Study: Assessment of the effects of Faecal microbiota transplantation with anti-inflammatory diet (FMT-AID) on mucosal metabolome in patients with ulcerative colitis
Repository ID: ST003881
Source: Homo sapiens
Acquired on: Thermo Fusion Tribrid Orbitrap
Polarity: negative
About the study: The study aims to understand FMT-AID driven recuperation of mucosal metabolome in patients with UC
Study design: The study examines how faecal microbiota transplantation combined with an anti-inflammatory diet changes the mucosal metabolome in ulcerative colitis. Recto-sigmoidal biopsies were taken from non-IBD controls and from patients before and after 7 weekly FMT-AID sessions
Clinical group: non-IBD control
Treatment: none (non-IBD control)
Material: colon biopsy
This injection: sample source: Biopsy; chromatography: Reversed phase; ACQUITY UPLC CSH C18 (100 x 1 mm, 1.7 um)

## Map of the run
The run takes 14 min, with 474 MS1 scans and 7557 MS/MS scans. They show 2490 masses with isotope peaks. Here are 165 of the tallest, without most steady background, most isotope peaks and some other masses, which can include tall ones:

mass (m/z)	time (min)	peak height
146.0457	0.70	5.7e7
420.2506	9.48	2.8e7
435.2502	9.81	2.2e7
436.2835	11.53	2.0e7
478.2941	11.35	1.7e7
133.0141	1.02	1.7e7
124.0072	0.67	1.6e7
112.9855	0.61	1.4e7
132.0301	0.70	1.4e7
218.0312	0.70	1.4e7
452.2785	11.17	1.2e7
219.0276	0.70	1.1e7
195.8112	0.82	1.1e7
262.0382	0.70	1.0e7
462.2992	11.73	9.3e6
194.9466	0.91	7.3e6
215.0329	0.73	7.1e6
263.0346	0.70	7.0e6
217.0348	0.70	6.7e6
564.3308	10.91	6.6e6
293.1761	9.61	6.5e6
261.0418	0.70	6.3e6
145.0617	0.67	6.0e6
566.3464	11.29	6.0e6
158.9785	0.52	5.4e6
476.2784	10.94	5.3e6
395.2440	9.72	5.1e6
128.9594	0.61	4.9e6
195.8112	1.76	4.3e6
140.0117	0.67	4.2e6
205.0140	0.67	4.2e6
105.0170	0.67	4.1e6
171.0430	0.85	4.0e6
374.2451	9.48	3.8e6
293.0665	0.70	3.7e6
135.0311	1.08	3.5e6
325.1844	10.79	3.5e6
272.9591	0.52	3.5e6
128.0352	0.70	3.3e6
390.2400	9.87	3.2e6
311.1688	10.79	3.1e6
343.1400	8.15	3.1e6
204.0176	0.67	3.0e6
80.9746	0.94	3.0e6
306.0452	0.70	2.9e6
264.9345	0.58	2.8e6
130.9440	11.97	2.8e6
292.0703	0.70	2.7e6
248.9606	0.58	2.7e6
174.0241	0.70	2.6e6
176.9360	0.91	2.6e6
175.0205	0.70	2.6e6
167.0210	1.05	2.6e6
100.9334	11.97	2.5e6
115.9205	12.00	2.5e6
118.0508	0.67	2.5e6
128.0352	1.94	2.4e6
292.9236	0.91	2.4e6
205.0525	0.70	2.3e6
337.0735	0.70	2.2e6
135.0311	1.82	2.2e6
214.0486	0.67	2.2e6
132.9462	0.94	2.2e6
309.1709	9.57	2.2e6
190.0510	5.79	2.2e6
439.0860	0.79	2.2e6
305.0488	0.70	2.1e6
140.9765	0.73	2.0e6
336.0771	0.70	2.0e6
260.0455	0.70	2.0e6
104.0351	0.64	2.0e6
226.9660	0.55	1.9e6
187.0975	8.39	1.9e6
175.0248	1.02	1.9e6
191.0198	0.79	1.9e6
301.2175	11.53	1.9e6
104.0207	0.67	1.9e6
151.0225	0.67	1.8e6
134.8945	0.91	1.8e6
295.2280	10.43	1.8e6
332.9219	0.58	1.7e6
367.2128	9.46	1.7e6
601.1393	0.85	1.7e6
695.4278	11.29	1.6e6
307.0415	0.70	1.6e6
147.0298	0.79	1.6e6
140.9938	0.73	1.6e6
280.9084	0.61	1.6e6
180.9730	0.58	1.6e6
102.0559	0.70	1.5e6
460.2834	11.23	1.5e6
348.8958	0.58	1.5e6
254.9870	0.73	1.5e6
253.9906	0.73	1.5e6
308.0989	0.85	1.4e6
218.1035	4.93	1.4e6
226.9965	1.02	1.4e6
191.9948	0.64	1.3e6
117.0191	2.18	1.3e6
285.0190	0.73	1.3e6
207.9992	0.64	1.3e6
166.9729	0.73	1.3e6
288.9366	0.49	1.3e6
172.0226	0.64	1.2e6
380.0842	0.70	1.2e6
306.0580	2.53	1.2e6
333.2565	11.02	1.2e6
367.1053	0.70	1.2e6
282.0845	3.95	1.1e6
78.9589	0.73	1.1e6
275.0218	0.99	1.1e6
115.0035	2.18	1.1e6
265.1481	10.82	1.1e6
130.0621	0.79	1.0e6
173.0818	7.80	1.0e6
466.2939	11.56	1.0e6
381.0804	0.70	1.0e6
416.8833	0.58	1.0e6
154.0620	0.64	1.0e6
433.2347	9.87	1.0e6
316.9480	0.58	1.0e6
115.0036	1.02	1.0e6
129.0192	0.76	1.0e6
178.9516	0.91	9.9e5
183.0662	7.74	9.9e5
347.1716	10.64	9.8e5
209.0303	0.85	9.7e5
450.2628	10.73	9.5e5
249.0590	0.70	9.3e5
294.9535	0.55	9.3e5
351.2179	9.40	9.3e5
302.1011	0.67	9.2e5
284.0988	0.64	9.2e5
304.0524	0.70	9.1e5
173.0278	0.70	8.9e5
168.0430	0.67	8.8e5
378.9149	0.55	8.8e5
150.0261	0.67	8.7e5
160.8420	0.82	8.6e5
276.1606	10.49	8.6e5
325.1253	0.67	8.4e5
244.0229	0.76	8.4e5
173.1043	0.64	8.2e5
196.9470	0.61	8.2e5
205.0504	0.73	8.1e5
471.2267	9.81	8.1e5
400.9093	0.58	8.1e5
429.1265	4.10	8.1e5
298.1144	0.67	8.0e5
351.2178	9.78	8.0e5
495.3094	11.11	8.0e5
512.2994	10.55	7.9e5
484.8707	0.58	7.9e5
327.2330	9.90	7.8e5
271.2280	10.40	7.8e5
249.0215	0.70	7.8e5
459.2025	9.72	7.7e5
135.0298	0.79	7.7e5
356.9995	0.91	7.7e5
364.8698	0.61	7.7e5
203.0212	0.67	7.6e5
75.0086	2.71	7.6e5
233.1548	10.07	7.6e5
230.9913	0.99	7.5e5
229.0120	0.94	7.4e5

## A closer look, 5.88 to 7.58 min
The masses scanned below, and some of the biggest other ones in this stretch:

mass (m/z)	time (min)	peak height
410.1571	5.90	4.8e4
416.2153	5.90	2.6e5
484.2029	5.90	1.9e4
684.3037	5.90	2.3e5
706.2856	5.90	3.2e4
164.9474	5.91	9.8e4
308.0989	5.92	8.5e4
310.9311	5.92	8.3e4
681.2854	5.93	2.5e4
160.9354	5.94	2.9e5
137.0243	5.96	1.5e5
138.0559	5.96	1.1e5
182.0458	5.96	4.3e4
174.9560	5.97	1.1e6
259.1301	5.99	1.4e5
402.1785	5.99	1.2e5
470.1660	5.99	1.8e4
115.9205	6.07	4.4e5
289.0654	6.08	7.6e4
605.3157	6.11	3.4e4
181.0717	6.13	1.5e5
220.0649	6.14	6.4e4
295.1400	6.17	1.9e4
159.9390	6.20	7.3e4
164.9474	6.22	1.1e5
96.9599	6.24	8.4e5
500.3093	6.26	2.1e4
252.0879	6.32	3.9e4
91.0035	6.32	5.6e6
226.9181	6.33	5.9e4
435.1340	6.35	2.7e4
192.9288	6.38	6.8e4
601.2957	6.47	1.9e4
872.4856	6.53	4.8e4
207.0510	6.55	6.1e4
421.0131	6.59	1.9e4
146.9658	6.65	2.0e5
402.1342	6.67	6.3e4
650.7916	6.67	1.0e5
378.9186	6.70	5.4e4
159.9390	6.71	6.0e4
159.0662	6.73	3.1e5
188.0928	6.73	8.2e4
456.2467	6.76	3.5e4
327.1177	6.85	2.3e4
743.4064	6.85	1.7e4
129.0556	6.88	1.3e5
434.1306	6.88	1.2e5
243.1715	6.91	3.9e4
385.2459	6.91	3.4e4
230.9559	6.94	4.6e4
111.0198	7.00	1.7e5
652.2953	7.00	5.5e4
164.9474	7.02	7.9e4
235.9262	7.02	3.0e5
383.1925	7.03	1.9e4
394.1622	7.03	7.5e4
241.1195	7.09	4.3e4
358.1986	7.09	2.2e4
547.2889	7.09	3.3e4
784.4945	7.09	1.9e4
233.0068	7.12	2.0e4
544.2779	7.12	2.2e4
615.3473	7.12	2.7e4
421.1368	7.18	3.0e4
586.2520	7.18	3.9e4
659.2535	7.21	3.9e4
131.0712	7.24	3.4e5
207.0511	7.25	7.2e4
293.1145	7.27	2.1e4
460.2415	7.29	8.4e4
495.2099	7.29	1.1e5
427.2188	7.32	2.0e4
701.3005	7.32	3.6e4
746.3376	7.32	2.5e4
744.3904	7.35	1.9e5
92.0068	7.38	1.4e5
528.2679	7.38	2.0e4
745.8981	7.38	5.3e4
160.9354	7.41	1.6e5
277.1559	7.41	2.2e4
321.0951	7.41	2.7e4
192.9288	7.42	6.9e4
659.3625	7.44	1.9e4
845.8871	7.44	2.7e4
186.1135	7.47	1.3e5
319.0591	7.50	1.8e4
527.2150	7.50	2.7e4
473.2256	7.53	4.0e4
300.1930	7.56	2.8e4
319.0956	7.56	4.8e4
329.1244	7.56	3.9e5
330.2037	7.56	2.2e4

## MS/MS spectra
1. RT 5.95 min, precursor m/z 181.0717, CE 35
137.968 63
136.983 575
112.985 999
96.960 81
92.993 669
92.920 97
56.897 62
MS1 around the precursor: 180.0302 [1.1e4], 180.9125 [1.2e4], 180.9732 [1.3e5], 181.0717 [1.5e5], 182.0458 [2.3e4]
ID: Best ion formula, uncertain: C6H13O6-. Some main peaks are unassigned, so the spectrum may be mixed. The spectrum may be mixed.

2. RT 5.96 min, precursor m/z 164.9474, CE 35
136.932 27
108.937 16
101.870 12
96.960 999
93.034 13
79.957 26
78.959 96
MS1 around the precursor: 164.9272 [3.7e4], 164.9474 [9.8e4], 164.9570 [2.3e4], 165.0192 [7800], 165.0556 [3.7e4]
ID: Reads as inorganic or metal-containing ion. Confidence 0.80. The spectrum may be mixed.

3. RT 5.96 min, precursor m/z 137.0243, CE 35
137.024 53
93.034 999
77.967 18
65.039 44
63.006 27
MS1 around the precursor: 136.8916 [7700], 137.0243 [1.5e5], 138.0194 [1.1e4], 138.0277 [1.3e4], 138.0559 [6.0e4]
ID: C7H5O3-; most likely C7H6O3 as [M-H]-. No structure assigned. Confidence 0.90.
Assigned peaks: 65.039 C5H5- (C2O3 lost) | 93.034 C6H5O- (CO2 lost) | 137.024 C7H5O3- precursor

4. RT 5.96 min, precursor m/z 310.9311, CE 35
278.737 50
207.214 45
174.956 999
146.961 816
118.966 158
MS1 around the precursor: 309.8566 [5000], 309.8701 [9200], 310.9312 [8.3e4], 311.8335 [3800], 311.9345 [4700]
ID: Reads as inorganic or metal-containing ion. Confidence 0.80.

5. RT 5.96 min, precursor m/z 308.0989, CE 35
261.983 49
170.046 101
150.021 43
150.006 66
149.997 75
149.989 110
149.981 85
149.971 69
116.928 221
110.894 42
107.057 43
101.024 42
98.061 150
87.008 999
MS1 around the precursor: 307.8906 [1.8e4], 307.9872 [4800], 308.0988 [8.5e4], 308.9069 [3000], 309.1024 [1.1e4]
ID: [M-H]- of C11H19NO9; best candidate, uncertain: N-acetylneuraminate, CC(=O)NC1C(O)CC(O)(C(=O)O)OC1C(O)C(O)CO. Confidence 0.65.
Possible structures for C11H19NO9 [M-H]- (probability): N-acetylneuraminate, CC(=O)NC1C(O)CC(O)(C(=O)O)OC1C(O)C(O)CO (0.65) | Aceneuramic acid, CC(=O)NC(C(O)CC(=O)C(=O)O)C(O)C(O)C(O)CO (0.06) | not listed (0.29)
Assigned peaks: 87.008 C3H3O3- | 98.061 C5H8NO- | 101.024 C4H5O3- | 170.046 C7H8NO4- (C4H10O5 lost)

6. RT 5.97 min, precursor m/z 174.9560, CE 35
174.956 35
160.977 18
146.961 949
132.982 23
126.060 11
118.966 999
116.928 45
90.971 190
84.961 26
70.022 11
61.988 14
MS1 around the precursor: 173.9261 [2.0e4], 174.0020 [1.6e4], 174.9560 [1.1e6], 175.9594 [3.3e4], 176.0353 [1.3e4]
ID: Reads as calcium adduct ion (CaC3H3O6-). Confidence 0.89.

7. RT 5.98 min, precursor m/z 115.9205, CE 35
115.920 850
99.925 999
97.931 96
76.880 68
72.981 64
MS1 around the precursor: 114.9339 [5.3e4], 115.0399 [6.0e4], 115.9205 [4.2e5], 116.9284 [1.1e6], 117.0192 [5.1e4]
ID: Reads as inorganic or metal-containing ion. Confidence 0.65.

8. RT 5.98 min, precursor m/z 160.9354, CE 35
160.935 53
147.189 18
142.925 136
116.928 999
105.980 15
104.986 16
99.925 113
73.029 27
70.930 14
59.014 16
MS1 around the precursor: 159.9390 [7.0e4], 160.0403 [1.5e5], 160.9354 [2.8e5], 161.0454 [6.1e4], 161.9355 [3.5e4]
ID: Reads as inorganic or metal-containing ion. Confidence 0.80.

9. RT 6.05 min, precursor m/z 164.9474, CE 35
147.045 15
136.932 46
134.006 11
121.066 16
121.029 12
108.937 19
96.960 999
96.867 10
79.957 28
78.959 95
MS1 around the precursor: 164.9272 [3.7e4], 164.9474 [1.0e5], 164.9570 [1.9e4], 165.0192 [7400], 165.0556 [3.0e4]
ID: Reads as inorganic or metal-containing ion. Confidence 0.80. The spectrum may be mixed.

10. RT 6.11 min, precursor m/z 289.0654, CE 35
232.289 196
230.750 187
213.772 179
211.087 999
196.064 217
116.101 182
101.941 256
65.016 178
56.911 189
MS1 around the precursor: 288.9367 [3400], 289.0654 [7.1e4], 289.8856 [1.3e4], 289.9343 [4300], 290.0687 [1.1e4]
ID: Best ion formula, uncertain: C14H13N2O3S-.

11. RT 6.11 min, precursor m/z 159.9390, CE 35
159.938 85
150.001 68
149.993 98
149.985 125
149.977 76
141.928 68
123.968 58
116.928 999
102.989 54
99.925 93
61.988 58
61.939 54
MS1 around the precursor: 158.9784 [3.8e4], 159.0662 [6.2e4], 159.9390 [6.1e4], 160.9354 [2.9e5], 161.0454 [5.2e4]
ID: Reads as inorganic or metal-containing ion. Confidence 0.80.

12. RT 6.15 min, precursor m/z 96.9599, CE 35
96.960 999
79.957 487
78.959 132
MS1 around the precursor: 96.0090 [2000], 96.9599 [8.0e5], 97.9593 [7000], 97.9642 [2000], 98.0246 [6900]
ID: Ion formula HO4S-; adduct and structure open. May be an in-source fragment. Confidence 0.95.

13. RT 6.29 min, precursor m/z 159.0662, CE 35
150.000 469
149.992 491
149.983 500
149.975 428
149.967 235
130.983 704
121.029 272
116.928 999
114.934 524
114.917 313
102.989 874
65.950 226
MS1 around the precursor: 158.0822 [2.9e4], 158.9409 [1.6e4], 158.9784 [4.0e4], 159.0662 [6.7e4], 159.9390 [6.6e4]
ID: Ion formula C7H11O4-; adduct and structure open. A better scan would help confirm this. Some main peaks are unassigned, so the spectrum may be mixed. The spectrum may be mixed.

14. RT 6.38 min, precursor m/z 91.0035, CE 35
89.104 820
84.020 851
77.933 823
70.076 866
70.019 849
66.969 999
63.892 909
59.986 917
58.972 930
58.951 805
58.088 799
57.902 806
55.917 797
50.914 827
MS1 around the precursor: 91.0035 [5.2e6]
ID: Reads as inorganic or metal-containing ion. Confidence 0.65.

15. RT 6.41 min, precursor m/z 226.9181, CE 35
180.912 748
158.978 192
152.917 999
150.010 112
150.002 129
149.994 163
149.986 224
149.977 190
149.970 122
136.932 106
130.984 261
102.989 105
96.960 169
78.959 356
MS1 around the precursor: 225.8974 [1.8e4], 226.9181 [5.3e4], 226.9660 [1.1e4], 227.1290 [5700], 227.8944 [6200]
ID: Reads as inorganic or metal-containing ion. Confidence 0.80.

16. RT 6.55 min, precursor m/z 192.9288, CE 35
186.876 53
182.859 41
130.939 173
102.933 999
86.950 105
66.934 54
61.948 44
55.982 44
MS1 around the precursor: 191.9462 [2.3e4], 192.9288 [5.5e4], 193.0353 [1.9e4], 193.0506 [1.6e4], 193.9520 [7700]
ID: Reads as inorganic or metal-containing ion. Confidence 0.80.

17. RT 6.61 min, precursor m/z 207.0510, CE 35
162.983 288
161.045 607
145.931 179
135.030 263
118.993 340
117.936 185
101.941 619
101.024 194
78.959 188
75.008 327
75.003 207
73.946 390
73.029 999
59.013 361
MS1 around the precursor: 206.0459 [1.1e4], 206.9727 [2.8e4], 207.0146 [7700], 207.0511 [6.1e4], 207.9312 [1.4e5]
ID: Ion formula C7H11O7-; adduct and structure open. Some main peaks are unassigned, so the spectrum may be mixed.

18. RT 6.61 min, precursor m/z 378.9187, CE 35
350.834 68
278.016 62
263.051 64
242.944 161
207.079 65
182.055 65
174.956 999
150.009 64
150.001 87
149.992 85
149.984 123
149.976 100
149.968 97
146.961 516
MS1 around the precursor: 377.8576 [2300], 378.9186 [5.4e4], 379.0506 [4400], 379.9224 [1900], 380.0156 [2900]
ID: Reads as inorganic or metal-containing ion. Confidence 0.80.

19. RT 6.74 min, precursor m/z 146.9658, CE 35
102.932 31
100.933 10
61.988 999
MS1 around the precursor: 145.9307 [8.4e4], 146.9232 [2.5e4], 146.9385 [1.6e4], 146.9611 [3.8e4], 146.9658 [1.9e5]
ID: Reads as inorganic or metal-containing ion. A better scan would help confirm this. Confidence 0.78.

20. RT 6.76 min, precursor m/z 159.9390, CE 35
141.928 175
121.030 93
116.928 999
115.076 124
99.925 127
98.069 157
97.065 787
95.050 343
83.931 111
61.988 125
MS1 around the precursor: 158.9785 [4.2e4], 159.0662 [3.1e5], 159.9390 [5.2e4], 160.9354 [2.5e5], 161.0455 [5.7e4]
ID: Reads as inorganic or metal-containing ion. A better scan would help confirm this. Confidence 0.78.

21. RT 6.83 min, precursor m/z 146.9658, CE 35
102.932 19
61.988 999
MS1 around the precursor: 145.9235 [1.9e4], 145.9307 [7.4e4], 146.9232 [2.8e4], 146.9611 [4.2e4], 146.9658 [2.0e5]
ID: Reads as inorganic or metal-containing ion. A better scan would help confirm this. Confidence 0.78.

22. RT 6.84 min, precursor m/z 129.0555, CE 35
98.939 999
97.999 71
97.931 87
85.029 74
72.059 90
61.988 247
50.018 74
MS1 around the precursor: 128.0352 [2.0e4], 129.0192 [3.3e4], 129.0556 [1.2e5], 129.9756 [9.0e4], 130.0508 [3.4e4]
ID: Best ion formula, uncertain: C6H9O3-. A better scan would help confirm this. Some main peaks are unassigned, so the spectrum may be mixed.

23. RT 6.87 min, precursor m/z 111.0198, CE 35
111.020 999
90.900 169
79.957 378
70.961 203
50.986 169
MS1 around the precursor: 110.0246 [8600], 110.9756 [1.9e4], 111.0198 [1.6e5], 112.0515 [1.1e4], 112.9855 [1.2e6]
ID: Reads as inorganic or metal-containing ion. Confidence 0.65.

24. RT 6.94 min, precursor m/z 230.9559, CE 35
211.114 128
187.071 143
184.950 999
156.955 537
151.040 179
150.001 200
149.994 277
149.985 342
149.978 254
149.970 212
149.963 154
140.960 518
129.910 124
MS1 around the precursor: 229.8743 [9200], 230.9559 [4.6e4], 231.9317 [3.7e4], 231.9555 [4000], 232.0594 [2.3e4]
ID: Reads as inorganic or metal-containing ion. Confidence 0.80.

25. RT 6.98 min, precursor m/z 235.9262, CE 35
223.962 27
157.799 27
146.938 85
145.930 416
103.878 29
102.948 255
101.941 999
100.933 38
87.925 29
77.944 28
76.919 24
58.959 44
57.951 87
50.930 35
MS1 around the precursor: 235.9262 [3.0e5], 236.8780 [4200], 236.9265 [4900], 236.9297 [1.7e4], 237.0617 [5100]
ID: Reads as inorganic or metal-containing ion. Confidence 0.80.

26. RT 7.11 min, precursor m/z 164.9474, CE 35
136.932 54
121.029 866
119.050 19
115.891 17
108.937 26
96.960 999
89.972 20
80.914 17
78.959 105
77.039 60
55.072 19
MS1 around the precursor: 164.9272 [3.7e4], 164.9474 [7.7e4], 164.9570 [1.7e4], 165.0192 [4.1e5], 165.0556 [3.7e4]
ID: Reads as inorganic or metal-containing ion. Confidence 0.80. The spectrum may be mixed.

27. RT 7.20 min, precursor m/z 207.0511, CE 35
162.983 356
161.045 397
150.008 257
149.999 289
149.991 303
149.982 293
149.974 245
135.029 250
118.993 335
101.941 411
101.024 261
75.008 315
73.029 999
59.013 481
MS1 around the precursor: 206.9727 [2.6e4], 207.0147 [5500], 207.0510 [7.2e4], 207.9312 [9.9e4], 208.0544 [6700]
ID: Ion formula C7H11O7-; adduct and structure open. A better scan would help confirm this. Some main peaks are unassigned, so the spectrum may be mixed.

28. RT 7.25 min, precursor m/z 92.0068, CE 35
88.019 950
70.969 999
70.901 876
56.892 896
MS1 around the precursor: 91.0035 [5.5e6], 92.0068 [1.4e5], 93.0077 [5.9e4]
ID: Reads as inorganic or metal-containing ion. Confidence 0.65.

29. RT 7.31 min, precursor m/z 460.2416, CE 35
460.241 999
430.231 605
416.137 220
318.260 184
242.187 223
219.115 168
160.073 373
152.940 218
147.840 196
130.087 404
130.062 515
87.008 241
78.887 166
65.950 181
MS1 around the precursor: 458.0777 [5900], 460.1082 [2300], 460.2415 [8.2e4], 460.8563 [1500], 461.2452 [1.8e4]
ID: C19H34N5O8-; most likely C19H35N5O8 as [M-H]-. No structure assigned. Confidence 0.92. Class: Polypeptides. A better scan would help confirm this.
Assigned peaks: 87.008 C3H3O3- | 130.062 C4H8N3O2- | 130.087 C6H12NO2- | 160.073 C5H10N3O3- | 242.187 C12H24N3O2- | 430.231 C18H32N5O7- (CH2O lost) | 460.241 C19H34N5O8- precursor

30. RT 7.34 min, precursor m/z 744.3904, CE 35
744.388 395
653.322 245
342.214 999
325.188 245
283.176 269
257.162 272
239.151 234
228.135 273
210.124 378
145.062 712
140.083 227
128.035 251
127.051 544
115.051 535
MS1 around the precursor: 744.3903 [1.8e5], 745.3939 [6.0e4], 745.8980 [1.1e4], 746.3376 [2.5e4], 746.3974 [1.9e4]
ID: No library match. Formula: undetermined.

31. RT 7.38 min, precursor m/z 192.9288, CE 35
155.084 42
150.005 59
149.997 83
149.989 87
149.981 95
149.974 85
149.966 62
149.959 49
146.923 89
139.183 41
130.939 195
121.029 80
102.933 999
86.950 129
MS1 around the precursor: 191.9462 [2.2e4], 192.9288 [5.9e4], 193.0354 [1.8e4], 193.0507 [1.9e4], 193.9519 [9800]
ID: Reads as inorganic or metal-containing ion. Confidence 0.80.

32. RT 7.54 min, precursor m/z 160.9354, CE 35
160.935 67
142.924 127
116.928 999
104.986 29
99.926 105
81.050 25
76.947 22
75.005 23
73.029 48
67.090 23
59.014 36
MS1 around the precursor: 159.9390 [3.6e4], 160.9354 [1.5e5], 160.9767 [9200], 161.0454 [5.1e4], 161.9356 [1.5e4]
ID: Reads as inorganic or metal-containing ion. Confidence 0.80.

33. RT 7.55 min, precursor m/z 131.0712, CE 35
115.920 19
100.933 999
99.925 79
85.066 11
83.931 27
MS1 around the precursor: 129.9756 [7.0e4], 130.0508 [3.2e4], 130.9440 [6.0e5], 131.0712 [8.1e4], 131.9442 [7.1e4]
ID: Reads as inorganic or metal-containing ion. Confidence 0.80. The spectrum may be mixed.

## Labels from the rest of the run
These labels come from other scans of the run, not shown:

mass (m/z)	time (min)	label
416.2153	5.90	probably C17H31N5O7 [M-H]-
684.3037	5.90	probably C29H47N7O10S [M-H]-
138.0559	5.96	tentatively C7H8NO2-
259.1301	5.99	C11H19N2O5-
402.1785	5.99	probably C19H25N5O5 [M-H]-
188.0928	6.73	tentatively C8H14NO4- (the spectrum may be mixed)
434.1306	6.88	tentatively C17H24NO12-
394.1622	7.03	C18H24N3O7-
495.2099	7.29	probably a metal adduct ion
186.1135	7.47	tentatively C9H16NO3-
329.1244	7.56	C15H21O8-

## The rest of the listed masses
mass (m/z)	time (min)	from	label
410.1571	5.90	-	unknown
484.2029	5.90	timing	probably [M-H+HCOONa]- of the molecule that gives 416.2153 (C17H31N5O7)
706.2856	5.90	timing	probably [M+Na-2H]- of the molecule that gives 684.3037 (C29H47N7O10S)
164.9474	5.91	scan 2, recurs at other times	probably an inorganic or metal-containing ion (perhaps background, or a peak's tail)
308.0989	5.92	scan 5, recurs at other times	tentatively N-acetylneuraminate, C11H19NO9 [M-H]- (perhaps background, or a peak's tail)
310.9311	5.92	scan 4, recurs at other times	probably an inorganic or metal-containing ion (perhaps background, or a peak's tail)
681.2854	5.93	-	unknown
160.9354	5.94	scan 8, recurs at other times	probably an inorganic or metal-containing ion (perhaps background, or a peak's tail)
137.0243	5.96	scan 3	probably C7H6O3 [M-H]-
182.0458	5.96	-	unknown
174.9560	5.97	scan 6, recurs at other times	probably a calcium adduct ion (perhaps background, or a peak's tail)
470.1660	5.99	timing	probably [M-H+HCOONa]- of the molecule that gives 402.1785 (C19H25N5O5)
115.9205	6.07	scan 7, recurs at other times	probably an inorganic or metal-containing ion (perhaps background, or a peak's tail)
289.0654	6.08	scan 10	tentatively C14H13N2O3S-
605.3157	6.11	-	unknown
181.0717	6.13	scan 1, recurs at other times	tentatively C6H13O6- (the spectrum may be mixed) (perhaps background, or a peak's tail)
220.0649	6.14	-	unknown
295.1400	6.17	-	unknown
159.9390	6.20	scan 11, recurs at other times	probably an inorganic or metal-containing ion (perhaps background, or a peak's tail)
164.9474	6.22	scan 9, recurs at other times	probably an inorganic or metal-containing ion (perhaps background, or a peak's tail)
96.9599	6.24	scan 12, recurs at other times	probably HO4S- (perhaps background, or a peak's tail)
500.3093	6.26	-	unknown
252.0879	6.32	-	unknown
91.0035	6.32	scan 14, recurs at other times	probably an inorganic or metal-containing ion (perhaps background, or a peak's tail)
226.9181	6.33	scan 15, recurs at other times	probably an inorganic or metal-containing ion (perhaps background, or a peak's tail)
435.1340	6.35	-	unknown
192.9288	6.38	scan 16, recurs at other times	probably an inorganic or metal-containing ion (perhaps background, or a peak's tail)
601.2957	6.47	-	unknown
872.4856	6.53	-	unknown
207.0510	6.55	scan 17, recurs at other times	probably C7H11O7- (the spectrum may be mixed) (perhaps background, or a peak's tail)
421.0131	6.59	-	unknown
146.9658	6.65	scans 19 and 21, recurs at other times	probably an inorganic or metal-containing ion (perhaps background, or a peak's tail)
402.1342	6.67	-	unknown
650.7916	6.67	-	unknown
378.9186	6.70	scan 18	probably an inorganic or metal-containing ion
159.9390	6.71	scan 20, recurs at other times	probably an inorganic or metal-containing ion (perhaps background, or a peak's tail)
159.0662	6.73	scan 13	probably C7H11O4- (the spectrum may be mixed)
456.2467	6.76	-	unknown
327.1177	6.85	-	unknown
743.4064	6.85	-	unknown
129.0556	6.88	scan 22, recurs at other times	tentatively C6H9O3- (the spectrum may be mixed) (perhaps background, or a peak's tail)
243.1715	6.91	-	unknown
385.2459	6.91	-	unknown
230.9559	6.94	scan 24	probably an inorganic or metal-containing ion
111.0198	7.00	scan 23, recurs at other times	probably an inorganic or metal-containing ion (perhaps background, or a peak's tail)
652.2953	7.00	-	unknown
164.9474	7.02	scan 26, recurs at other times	probably an inorganic or metal-containing ion (perhaps background, or a peak's tail)
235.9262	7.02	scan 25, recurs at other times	probably an inorganic or metal-containing ion (perhaps background, or a peak's tail)
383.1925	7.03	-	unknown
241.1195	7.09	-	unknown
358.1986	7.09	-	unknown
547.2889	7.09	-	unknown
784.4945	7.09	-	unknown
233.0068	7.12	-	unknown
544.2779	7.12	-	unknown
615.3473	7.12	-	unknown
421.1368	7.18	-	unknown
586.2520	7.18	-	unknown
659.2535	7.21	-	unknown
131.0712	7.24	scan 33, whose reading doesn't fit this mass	unknown
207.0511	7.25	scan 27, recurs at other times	probably C7H11O7- (the spectrum may be mixed) (perhaps background, or a peak's tail)
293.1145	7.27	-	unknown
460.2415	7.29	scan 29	probably C19H35N5O8 [M-H]-
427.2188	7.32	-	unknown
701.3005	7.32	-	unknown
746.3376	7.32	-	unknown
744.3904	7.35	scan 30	unknown
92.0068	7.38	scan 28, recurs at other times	probably an inorganic or metal-containing ion (perhaps background, or a peak's tail)
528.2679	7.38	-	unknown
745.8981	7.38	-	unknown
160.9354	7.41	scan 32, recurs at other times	probably an inorganic or metal-containing ion (perhaps background, or a peak's tail)
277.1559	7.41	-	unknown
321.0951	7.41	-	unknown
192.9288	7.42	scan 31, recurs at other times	probably an inorganic or metal-containing ion (perhaps background, or a peak's tail)
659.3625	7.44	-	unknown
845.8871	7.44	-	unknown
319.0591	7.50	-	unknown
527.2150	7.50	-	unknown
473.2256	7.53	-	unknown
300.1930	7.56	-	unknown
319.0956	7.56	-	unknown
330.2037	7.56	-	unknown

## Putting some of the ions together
- At 5.90 min, 2 masses probably come from one molecule, C17H31N5O7: 416.2153 [M-H]- and 484.2029 [M-H+HCOONa]-.
- At 5.90 min, 2 masses probably come from one molecule, C29H47N7O10S: 684.3037 [M-H]- and 706.2856 [M+Na-2H]-.
- At 5.99 min, 2 masses probably come from one molecule, C19H25N5O5: 402.1785 [M-H]- and 470.1660 [M-H+HCOONa]-.